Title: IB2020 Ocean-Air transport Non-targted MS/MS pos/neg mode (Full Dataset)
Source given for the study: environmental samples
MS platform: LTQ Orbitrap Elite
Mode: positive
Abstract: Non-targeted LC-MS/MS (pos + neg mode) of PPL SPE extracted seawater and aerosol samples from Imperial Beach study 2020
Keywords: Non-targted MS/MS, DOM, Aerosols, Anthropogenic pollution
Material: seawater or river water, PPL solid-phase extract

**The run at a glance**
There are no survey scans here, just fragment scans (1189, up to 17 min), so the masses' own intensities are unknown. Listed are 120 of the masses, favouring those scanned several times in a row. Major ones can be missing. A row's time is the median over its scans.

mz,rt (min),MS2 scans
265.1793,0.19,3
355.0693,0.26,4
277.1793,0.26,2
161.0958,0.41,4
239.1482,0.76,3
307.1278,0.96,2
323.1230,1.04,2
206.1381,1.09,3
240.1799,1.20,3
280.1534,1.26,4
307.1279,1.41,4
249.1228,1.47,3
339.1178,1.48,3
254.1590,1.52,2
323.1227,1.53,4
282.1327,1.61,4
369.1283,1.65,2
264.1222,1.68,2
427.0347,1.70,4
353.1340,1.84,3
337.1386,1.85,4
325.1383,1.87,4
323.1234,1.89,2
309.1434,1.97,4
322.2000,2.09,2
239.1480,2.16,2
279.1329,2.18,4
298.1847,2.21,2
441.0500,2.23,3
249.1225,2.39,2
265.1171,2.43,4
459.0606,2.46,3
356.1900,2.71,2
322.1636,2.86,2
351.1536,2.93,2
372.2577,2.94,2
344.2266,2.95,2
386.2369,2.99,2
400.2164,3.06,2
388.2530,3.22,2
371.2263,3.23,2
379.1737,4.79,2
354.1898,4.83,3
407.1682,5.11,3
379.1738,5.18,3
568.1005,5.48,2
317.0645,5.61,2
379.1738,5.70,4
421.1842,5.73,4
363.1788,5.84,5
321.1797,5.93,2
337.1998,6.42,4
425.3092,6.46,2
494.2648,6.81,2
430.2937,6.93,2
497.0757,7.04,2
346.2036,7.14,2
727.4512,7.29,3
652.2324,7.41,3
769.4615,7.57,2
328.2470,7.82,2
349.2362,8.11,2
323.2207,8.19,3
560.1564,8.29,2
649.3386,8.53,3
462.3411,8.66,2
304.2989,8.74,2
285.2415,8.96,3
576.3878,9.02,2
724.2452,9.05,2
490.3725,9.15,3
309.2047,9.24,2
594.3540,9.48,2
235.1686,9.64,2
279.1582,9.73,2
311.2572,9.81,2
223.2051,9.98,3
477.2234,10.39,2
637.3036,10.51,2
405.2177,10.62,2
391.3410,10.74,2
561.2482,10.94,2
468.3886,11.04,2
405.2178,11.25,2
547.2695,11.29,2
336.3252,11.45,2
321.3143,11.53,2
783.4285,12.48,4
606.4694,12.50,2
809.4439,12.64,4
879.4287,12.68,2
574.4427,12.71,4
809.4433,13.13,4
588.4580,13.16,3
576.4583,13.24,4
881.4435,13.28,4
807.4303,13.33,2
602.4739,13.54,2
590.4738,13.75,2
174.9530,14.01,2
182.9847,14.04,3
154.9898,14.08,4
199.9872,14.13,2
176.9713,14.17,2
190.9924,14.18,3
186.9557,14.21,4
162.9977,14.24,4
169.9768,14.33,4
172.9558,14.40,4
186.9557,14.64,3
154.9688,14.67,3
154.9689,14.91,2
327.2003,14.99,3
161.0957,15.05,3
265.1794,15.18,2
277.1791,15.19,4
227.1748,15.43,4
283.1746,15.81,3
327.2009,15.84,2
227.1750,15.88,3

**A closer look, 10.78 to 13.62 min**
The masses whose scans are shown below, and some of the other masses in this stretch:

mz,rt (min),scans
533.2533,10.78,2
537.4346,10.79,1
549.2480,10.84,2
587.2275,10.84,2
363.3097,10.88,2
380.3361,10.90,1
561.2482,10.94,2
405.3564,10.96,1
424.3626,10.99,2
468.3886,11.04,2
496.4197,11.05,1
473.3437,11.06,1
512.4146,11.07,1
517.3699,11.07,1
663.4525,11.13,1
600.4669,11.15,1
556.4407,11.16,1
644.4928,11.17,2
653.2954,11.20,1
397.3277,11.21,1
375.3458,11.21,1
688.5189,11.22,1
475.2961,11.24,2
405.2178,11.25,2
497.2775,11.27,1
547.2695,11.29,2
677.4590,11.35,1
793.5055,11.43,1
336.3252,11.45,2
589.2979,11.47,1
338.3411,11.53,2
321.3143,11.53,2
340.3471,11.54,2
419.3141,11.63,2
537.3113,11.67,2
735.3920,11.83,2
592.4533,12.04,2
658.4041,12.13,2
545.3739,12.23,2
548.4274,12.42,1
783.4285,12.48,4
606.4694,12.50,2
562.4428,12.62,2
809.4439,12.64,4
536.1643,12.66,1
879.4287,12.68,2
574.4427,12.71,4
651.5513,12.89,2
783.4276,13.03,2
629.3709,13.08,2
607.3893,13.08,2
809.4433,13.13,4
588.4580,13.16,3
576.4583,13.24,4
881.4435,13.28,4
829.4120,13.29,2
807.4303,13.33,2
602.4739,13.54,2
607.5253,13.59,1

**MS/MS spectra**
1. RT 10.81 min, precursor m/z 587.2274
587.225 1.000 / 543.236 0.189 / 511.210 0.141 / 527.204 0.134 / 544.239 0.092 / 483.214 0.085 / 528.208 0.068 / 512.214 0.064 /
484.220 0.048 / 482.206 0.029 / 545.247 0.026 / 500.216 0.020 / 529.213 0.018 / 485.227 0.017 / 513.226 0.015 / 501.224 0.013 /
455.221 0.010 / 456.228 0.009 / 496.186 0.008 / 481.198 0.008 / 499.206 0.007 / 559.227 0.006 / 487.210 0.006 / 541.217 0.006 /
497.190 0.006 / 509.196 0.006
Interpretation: Best ion formula, uncertain: C35H31N4O5+. This scan alone may not settle the call. Estimated probability 0.73.
Peak assignments:
- 501.224 C32H29N4O2+ loss of C3H2O3
- 511.210 C33H27N4O2+ loss of C2H4O3
- 527.204 C33H27N4O3+ loss of C2H4O2
- 543.236 C34H31N4O3+ loss of CO2
- 587.225 C35H31N4O5+ (precursor)
Possible structures for C35H30N4O5 [M+H]+ (probability):
- C=CC1=C(C)c2cc3[nH]c(c(C=CC(=O)O)c3C)c3c4nc(cc5[nH]c(cc1n2)c(C)c5C=C)C(C)=C4C(=O)C3C(=O)OC, p=27%
- none of these, p=73%

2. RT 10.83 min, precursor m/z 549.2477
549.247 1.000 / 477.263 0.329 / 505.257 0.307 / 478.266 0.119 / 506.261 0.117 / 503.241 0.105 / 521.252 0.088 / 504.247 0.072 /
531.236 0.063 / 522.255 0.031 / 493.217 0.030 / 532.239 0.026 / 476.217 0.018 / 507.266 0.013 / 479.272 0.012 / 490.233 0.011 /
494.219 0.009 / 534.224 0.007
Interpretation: [M+H]+ of C33H32N4O4; a weak lead is C=Cc1c(C)c2cc3nc4c5c6nc(cc7[nH]c(cc1[nH]2)c(C)c7CC)C(C)=C6C(=O)OC5(O)C(=O)CCC4C3C or something close to it. Estimated probability 0.50.
Peak assignments:
- 477.263 C31H33N4O+ loss of C2O3
- 503.241 C32H31N4O2+ loss of CH2O2
- 504.247 C32H32N4O2+•
- 505.257 C32H33N4O2+ loss of CO2
- 521.252 C32H33N4O3+ loss of CO
- 531.236 C33H31N4O3+ loss of H2O
- 549.247 C33H33N4O4+ (precursor)
Possible structures for C33H32N4O4 [M+H]+ (probability):
- C=Cc1c(C)c2cc3nc4c5c6nc(cc7[nH]c(cc1[nH]2)c(C)c7CC)C(C)=C6C(=O)OC5(O)C(=O)CCC4C3C, p=35%
- C=CC1=C(C)c2cc3[nH]c(c4c5[nH]c(cc6nc(cc1n2)C(C)=C6CC)c(C)c5C(=O)OC4=O)C(CCC=O)C3C (in silico), p=4%
- none of these, p=61%

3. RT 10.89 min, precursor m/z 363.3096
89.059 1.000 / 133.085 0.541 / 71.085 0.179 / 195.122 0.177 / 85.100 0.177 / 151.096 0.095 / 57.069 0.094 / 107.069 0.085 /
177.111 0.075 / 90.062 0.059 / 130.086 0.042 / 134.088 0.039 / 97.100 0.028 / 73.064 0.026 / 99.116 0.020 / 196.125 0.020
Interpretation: [M+H]+ of C20H42O5; a weak lead is 3,6,9,12-Tetraoxatetracosan-1-ol, CCCCCCCCCCCCOCCOCCOCCOCCO or something close to it. Estimated probability 0.66.
Peak assignments:
- 57.069 C4H9+
- 71.085 C5H11+
- 85.100 C6H13+
- 107.069 C4H11O3+
- 151.096 C6H15O4+
- 195.122 C8H19O5+ loss of C12H24

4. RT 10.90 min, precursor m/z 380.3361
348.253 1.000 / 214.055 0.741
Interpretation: Best ion formula, uncertain: C20H46NO5+. This scan alone may not settle the call.

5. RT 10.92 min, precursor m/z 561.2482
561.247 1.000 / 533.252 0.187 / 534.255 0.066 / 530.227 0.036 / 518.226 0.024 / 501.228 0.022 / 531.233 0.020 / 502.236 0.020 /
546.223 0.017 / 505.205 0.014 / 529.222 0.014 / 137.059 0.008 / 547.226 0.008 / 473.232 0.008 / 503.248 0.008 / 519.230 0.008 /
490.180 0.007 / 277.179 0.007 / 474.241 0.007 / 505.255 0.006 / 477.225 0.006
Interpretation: Best ion formula, uncertain: C34H33N4O4+. Estimated probability 0.70.
Peak assignments:
- 137.059 C8H9O2+
- 518.226 C32H30N4O3+•
- 530.227 C33H30N4O3+•
- 533.252 C33H33N4O3+ loss of CO
- 561.247 C34H33N4O4+ (precursor)

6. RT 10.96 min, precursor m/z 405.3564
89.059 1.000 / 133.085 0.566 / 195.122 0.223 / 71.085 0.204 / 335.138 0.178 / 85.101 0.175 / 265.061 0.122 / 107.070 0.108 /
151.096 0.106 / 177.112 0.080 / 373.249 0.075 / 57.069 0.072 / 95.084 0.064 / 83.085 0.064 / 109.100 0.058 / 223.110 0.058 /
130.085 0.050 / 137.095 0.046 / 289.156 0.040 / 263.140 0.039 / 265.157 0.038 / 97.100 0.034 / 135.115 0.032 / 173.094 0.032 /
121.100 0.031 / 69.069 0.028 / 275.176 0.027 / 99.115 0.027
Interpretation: [M+H]+ of C23H48O5; a weak lead is 2-[2-[2-(2-pentadecoxyethoxy)ethoxy]ethoxy]ethanol, CCCCCCCCCCCCCCCOCCOCCOCCOCCO or something close to it. Estimated probability 0.66.
Peak assignments:
- 57.069 C4H9+
- 71.085 C5H11+
- 83.085 C6H11+
- 85.101 C6H13+
- 95.084 C7H11+
- 107.070 C4H11O3+
- 109.100 C8H13+
- 137.095 C9H13O+
- 151.096 C6H15O4+
- 195.122 C8H19O5+

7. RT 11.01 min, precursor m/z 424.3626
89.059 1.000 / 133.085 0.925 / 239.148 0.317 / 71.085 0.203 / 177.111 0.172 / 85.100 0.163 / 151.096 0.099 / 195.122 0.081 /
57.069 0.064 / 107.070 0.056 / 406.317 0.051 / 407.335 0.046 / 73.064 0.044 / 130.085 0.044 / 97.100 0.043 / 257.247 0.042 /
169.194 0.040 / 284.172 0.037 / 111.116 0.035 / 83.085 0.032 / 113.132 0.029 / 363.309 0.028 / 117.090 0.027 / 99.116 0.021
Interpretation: [M+NH4]+ of C22H46O6; a weak lead is Laureth-5, CCCCCCCCCCCCOCCOCCOCCOCCOCCO or something close to it. Estimated probability 0.68. Class: Organooxygen compounds.
Peak assignments:
- 57.069 C4H9+
- 71.085 C5H11+
- 73.064 C4H9O+
- 85.100 C6H13+
- 97.100 C7H13+
- 107.070 C4H11O3+
- 151.096 C6H15O4+
- 195.122 C8H19O5+
- 239.148 C10H23O6+ loss of C12H27N

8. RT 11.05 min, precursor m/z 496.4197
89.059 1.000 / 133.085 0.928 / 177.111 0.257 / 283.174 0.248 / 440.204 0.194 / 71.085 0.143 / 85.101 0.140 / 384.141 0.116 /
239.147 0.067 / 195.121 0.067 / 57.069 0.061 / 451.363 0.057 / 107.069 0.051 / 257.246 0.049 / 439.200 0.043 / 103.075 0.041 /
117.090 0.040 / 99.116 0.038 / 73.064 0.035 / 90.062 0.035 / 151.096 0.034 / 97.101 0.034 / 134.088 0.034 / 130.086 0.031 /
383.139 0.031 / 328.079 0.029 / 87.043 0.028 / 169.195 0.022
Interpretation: C26H58NO7+; most likely C26H54O7 as [M+NH4]+. No structure assigned. Estimated probability 0.87.
Peak assignments:
- 57.069 C4H9+
- 71.085 C5H11+
- 85.101 C6H13+
- 103.075 C5H11O2+
- 107.069 C4H11O3+
- 195.121 C8H19O5+
- 239.147 C10H23O6+
- 257.246 C16H33O2+
- 283.174 C12H27O7+

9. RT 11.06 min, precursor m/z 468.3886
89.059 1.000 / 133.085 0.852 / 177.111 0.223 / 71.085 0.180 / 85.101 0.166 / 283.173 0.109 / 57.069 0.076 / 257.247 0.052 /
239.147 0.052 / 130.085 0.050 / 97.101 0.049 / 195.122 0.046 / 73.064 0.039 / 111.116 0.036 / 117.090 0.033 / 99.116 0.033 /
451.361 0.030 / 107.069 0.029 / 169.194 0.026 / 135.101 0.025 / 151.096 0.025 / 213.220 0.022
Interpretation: [M+NH4]+ of C24H50O7; a weak lead is Hexaethylene glycol monododecyl ether, CCCCCCCCCCCCOCCOCCOCCOCCOCCOCCO or something close to it. Estimated probability 0.56.
Peak assignments:
- 57.069 C4H9+
- 71.085 C5H11+
- 85.101 C6H13+
- 97.101 C7H13+
- 195.122 C8H19O5+
- 239.147 C10H23O6+
- 283.173 C12H27O7+ loss of C12H27N

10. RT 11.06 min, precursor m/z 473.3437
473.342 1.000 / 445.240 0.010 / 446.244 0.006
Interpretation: Elutes with scan 9, and together they fit one molecule, C24H50O7, as [M+NH4]+ there and [M+Na]+ here. That would make the ion C24H50NaO7+.

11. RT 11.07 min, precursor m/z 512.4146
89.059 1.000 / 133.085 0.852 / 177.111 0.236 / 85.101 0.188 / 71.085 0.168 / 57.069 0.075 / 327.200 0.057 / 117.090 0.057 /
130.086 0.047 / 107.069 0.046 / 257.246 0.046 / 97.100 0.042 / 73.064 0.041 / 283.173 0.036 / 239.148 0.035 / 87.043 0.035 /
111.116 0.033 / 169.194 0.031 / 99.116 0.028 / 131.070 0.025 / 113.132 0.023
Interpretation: [M+NH4]+ of C26H54O8; a weak lead is Dodecylheptaglycol, CCCCCCCCCCCCOCCOCCOCCOCCOCCOCCOCCO or something close to it. Estimated probability 0.69. Class: Organooxygen compounds.
Peak assignments:
- 57.069 C4H9+
- 71.085 C5H11+
- 73.064 C4H9O+
- 85.101 C6H13+
- 89.059 C4H9O2+
- 97.100 C7H13+
- 107.069 C4H11O3+
- 117.090 C6H13O2+
- 133.085 C6H13O3+
- 177.111 C8H17O4+
- 257.246 C16H33O2+
- 327.200 C14H31O8+ loss of C12H27N

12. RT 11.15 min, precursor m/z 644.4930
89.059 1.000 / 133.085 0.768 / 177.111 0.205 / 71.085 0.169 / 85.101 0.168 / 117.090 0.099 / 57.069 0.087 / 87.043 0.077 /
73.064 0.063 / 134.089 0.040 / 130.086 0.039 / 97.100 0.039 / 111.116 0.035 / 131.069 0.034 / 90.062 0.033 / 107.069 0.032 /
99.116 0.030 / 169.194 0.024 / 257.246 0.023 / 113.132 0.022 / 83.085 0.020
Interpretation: [M+NH4]+ of C32H66O11; a weak lead is CCCCCCCCCCCCOCCOCCOCCOCCOCCOCCOCCOCCOCCOCCO or something close to it. Estimated probability 0.53. Class: Organooxygen compounds.
Peak assignments:
- 57.069 C4H9+
- 71.085 C5H11+
- 73.064 C4H9O+
- 85.101 C6H13+
- 87.043 C4H7O2+
- 89.059 C4H9O2+
- 117.090 C6H13O2+
- 133.085 C6H13O3+
- 177.111 C8H17O4+

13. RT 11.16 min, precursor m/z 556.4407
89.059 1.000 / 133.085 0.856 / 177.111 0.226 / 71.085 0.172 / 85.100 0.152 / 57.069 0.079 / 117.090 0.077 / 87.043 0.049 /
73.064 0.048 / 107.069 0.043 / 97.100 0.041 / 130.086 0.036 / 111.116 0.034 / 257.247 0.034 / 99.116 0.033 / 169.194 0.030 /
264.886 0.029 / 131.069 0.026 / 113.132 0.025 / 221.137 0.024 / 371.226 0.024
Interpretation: [M+NH4]+ of C28H58O9; a weak lead is Octaethylene glycol monododecyl ether, CCCCCCCCCCCCOCCOCCOCCOCCOCCOCCOCCOCCO or something close to it. Estimated probability 0.57.
Peak assignments:
- 57.069 C4H9+
- 71.085 C5H11+
- 73.064 C4H9O+
- 85.100 C6H13+
- 87.043 C4H7O2+
- 89.059 C4H9O2+
- 97.100 C7H13+
- 107.069 C4H11O3+
- 117.090 C6H13O2+
- 133.085 C6H13O3+
- 177.111 C8H17O4+

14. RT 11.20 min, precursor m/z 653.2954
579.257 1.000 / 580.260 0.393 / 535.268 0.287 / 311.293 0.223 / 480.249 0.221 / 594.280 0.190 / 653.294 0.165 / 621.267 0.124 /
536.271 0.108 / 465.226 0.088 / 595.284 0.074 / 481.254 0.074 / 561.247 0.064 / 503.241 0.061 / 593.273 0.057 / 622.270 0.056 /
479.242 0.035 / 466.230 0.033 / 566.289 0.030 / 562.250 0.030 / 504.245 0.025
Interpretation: C37H41N4O7+; most likely C37H40N4O7 as [M+H]+. No structure assigned. Estimated probability 0.77.
Peak assignments:
- 465.226 C29H29N4O2+ loss of C8H12O5
- 480.249 C32H34NO3+ loss of C5H7N3O4
- 561.247 C34H33N4O4+ loss of C3H8O3
- 579.257 C34H35N4O5+ loss of C3H6O2
- 593.273 C35H37N4O5+ loss of C2H4O2
- 621.267 C36H37N4O6+ loss of CH4O
- 653.294 C37H41N4O7+ (precursor)
Possible structures for C37H40N4O7 [M+H]+ (probability):
- C=Cc1c2[nH]c(c1C)C=C1N=C(C(=C(O)C(=O)OC)C3=NC(=CC4=NC(=C2)C(C)=C4CC)C(C)=C3C(=O)OC)C(CCC(=O)OC)C1C, p=13%
- none of these, p=87%

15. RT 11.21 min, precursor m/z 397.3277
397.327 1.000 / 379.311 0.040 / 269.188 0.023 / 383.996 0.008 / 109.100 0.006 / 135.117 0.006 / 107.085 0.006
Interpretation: Composition C22H46NaO4+; not identified further. Another ion of the same compound would help confirm this.

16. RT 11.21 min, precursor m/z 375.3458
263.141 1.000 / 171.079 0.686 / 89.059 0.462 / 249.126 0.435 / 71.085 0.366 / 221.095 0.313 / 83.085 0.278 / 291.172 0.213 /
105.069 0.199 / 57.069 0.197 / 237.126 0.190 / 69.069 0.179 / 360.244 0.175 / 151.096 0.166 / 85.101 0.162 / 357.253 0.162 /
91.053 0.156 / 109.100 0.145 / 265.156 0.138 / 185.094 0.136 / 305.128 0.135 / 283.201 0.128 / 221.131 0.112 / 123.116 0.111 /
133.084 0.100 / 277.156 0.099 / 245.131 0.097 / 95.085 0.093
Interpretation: Best ion formula, uncertain: C22H47O4+.

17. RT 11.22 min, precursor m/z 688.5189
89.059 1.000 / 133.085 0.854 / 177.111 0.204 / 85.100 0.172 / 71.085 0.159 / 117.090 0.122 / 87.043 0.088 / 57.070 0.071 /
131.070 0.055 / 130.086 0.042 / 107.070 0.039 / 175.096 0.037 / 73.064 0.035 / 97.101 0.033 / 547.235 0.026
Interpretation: [M+NH4]+ of C34H70O12; a weak lead is CCCCCCCCCCCCOCCOCCOCCOCCOCCOCCOCCOCCOCCOCCOCCO or something close to it. Estimated probability 0.56.
Peak assignments:
- 57.070 C4H9+
- 71.085 C5H11+
- 85.100 C6H13+
- 87.043 C4H7O2+
- 89.059 C4H9O2+
- 117.090 C6H13O2+
- 131.070 C6H11O3+
- 133.085 C6H13O3+
- 177.111 C8H17O4+

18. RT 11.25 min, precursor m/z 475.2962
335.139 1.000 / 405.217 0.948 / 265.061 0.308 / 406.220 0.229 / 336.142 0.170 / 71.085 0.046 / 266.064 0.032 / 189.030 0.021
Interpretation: Best ion formula, uncertain: C28H44O4P+. Estimated probability 0.85.
Peak assignments:
- 71.085 C5H11+
- 265.061 C13H14O4P+
- 335.139 C18H24O4P+ loss of C10H20
- 405.217 C23H34O4P+ loss of C5H10

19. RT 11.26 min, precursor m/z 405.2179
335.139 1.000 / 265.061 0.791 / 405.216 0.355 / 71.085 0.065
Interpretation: C23H34O4P+; most likely C23H33O4P as [M+H]+. No structure assigned. Estimated probability 0.86.
Peak assignments:
- 71.085 C5H11+
- 265.061 C13H14O4P+ loss of C10H20
- 335.139 C18H24O4P+ loss of C5H10
- 405.216 C23H34O4P+ (precursor)
Possible structures for C23H33O4P [M+H]+ (probability):
- CCC(C)(C)c1ccc(OP(=O)(OC)Oc2ccc(C(C)(C)CC)cc2)cc1 (in silico), p=17%
- none of these, p=83%

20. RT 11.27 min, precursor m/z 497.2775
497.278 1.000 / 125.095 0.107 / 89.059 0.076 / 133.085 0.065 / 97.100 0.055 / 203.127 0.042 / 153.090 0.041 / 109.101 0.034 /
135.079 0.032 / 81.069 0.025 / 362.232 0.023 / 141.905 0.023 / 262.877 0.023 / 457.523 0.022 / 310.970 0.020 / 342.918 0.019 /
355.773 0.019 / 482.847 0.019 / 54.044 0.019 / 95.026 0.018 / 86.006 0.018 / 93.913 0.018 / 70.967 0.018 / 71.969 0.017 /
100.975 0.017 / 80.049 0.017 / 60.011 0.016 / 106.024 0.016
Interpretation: Best ion formula, uncertain: C28H43NaO4P+. Another ion of the same compound would help confirm this.

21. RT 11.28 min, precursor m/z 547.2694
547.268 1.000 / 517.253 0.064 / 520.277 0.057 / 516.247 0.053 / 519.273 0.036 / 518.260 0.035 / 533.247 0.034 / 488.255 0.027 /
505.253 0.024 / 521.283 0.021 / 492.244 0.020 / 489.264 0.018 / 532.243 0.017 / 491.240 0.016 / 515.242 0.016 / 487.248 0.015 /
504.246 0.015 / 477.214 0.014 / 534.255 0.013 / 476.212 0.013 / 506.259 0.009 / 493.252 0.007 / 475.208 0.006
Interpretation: Losses from the precursor: CO to 519.273, CH4O to 515.242, C2H4O2 to 487.248.

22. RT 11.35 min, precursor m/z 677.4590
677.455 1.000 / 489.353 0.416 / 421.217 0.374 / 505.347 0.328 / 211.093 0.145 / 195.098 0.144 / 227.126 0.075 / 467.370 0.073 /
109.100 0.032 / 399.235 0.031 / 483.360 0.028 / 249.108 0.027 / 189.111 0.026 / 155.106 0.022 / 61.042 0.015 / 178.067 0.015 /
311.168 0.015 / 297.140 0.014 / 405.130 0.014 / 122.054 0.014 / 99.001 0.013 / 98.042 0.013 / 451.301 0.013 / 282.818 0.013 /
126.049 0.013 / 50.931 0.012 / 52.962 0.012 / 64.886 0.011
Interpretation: Best ion formula, uncertain: C37H66NaO9+.
Peak assignments:
- 109.100 C8H13+
- 155.106 C9H15O2+
- 189.111 C9H17O4+
- 195.098 C9H16NaO3+
- 211.093 C9H16NaO4+
- 227.126 C12H19O4+
- 249.108 C12H18NaO4+
- 399.235 C21H35O7+
- 421.217 C21H34NaO7+
- 467.370 C28H51O5+
- 489.353 C28H50NaO5+ loss of C9H16O4
- 505.347 C28H50NaO6+ loss of C9H16O3
- 677.455 C37H66NaO9+ (precursor)

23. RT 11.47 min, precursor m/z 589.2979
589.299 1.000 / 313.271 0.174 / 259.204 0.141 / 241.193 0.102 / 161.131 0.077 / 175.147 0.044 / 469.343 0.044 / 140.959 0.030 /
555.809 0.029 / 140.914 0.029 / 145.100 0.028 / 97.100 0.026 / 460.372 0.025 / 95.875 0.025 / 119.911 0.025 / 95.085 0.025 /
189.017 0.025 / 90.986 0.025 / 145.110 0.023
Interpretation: Formula candidates: C32H45O10+ 0.21. By mass alone: 161.131 C12H17+, 145.100 C11H13+, 97.100 C7H13+, 95.085 C7H11+.

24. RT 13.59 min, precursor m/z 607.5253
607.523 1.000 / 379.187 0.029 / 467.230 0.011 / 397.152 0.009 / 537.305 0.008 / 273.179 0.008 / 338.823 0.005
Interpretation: Best ion formula, uncertain: C36H72NaO5+. Another ion of the same compound would help confirm this.

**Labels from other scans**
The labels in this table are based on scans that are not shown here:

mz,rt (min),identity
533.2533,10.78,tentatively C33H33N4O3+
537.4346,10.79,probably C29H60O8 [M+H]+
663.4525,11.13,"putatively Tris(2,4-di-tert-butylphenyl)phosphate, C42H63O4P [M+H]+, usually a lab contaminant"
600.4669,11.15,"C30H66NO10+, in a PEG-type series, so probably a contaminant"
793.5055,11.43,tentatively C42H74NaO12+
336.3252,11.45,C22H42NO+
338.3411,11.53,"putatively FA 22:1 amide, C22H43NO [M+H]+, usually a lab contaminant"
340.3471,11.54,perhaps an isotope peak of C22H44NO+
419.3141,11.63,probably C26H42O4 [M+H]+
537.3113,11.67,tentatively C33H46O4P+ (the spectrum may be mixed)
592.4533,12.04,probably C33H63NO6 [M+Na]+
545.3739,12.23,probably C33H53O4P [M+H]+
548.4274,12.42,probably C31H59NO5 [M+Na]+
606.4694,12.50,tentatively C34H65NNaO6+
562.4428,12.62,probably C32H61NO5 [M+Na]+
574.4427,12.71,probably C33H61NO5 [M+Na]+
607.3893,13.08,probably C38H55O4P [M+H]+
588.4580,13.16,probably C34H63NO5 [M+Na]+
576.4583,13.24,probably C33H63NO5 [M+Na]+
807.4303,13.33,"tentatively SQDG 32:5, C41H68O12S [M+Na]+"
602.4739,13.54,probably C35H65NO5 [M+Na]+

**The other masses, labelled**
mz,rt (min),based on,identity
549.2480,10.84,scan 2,"tentatively C=Cc1c(C)c2cc3nc4c5c6nc(cc7[nH]c(cc1[nH]2)c(C)c7CC)C(C)=C6C(=O)OC5(O)C(=O)CCC4C3C or an isomer, C33H32N4O4 [M+H]+"
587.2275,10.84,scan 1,tentatively C35H31N4O5+
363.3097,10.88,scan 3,"tentatively 3,6,9,12-Tetraoxatetracosan-1-ol or an isomer, C20H42O5 [M+H]+, usually a lab contaminant"
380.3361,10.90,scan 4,"tentatively C20H46NO5+, in a PEG-type series, so probably a contaminant"
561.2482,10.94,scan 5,tentatively C34H33N4O4+
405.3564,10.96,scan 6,"tentatively 2-[2-[2-(2-pentadecoxyethoxy)ethoxy]ethoxy]ethanol or an isomer, C23H48O5 [M+H]+, usually a lab contaminant"
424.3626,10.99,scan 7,"tentatively Laureth-5 or an isomer, C22H46O6 [M+NH4]+, usually a lab contaminant"
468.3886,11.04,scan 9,"tentatively Hexaethylene glycol monododecyl ether or an isomer, C24H50O7 [M+NH4]+, usually a lab contaminant"
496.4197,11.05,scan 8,probably C26H54O7 [M+NH4]+
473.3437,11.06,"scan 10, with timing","probably [M+Na]+ of the molecule that gives 468.3886 (tentatively Hexaethylene glycol monododecyl ether or an isomer), usually a lab contaminant"
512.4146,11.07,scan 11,"tentatively Dodecylheptaglycol or an isomer, C26H54O8 [M+NH4]+, usually a lab contaminant"
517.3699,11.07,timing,"probably [M+Na]+ of the molecule that gives 512.4146 (tentatively Dodecylheptaglycol or an isomer), usually a lab contaminant"
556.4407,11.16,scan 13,"tentatively Octaethylene glycol monododecyl ether or an isomer, C28H58O9 [M+NH4]+, usually a lab contaminant"
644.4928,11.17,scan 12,"tentatively CCCCCCCCCCCCOCCOCCOCCOCCOCCOCCOCCOCCOCCOCCO or an isomer, C32H66O11 [M+NH4]+, usually a lab contaminant"
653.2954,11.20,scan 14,probably C37H40N4O7 [M+H]+
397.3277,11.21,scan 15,probably C22H46NaO4+
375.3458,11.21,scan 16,tentatively C22H47O4+
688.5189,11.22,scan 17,"tentatively CCCCCCCCCCCCOCCOCCOCCOCCOCCOCCOCCOCCOCCOCCOCCO or an isomer, C34H70O12 [M+NH4]+, usually a lab contaminant"
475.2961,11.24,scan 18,tentatively C28H44O4P+
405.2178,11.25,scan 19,probably C23H33O4P [M+H]+
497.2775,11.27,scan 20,tentatively C28H43NaO4P+
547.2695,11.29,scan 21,unknown
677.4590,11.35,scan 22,tentatively C37H66NaO9+
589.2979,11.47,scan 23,unknown
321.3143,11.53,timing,"probably [M+H-NH3]+ of the molecule that gives 338.3411 (putatively FA 22:1 amide), usually a lab contaminant"
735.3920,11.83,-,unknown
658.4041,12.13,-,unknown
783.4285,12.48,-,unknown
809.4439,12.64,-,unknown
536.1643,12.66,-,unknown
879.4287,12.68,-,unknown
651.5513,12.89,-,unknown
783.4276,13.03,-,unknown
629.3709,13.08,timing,probably [M+Na]+ of the molecule that gives 607.3893 (C38H55O4P)
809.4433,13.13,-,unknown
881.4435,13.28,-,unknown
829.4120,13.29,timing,probably [M+2Na-H]+ of the molecule that gives 807.4303 (tentatively SQDG 32:5)
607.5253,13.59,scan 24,tentatively C36H72NaO5+

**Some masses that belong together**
- At 11.04 min, 2 masses probably come from one molecule, tentatively Hexaethylene glycol monododecyl ether or an isomer (C24H50O7), usually a lab contaminant: 468.3886 [M+NH4]+ and 473.3437 [M+Na]+.
- At 11.07 min, 2 masses probably come from one molecule, tentatively Dodecylheptaglycol or an isomer (C26H54O8), usually a lab contaminant: 512.4146 [M+NH4]+ and 517.3699 [M+Na]+.
- At 11.53 min, 2 masses probably come from one molecule, putatively FA 22:1 amide (C22H43NO), usually a lab contaminant: 338.3411 [M+H]+ and 321.3143 [M+H-NH3]+.
- At 13.08 min, 2 masses probably come from one molecule, C38H55O4P: 607.3893 [M+H]+ and 629.3709 [M+Na]+.
- At 13.33 min, 2 masses probably come from one molecule, tentatively SQDG 32:5 (C41H68O12S): 807.4303 [M+Na]+ and 829.4120 [M+2Na-H]+.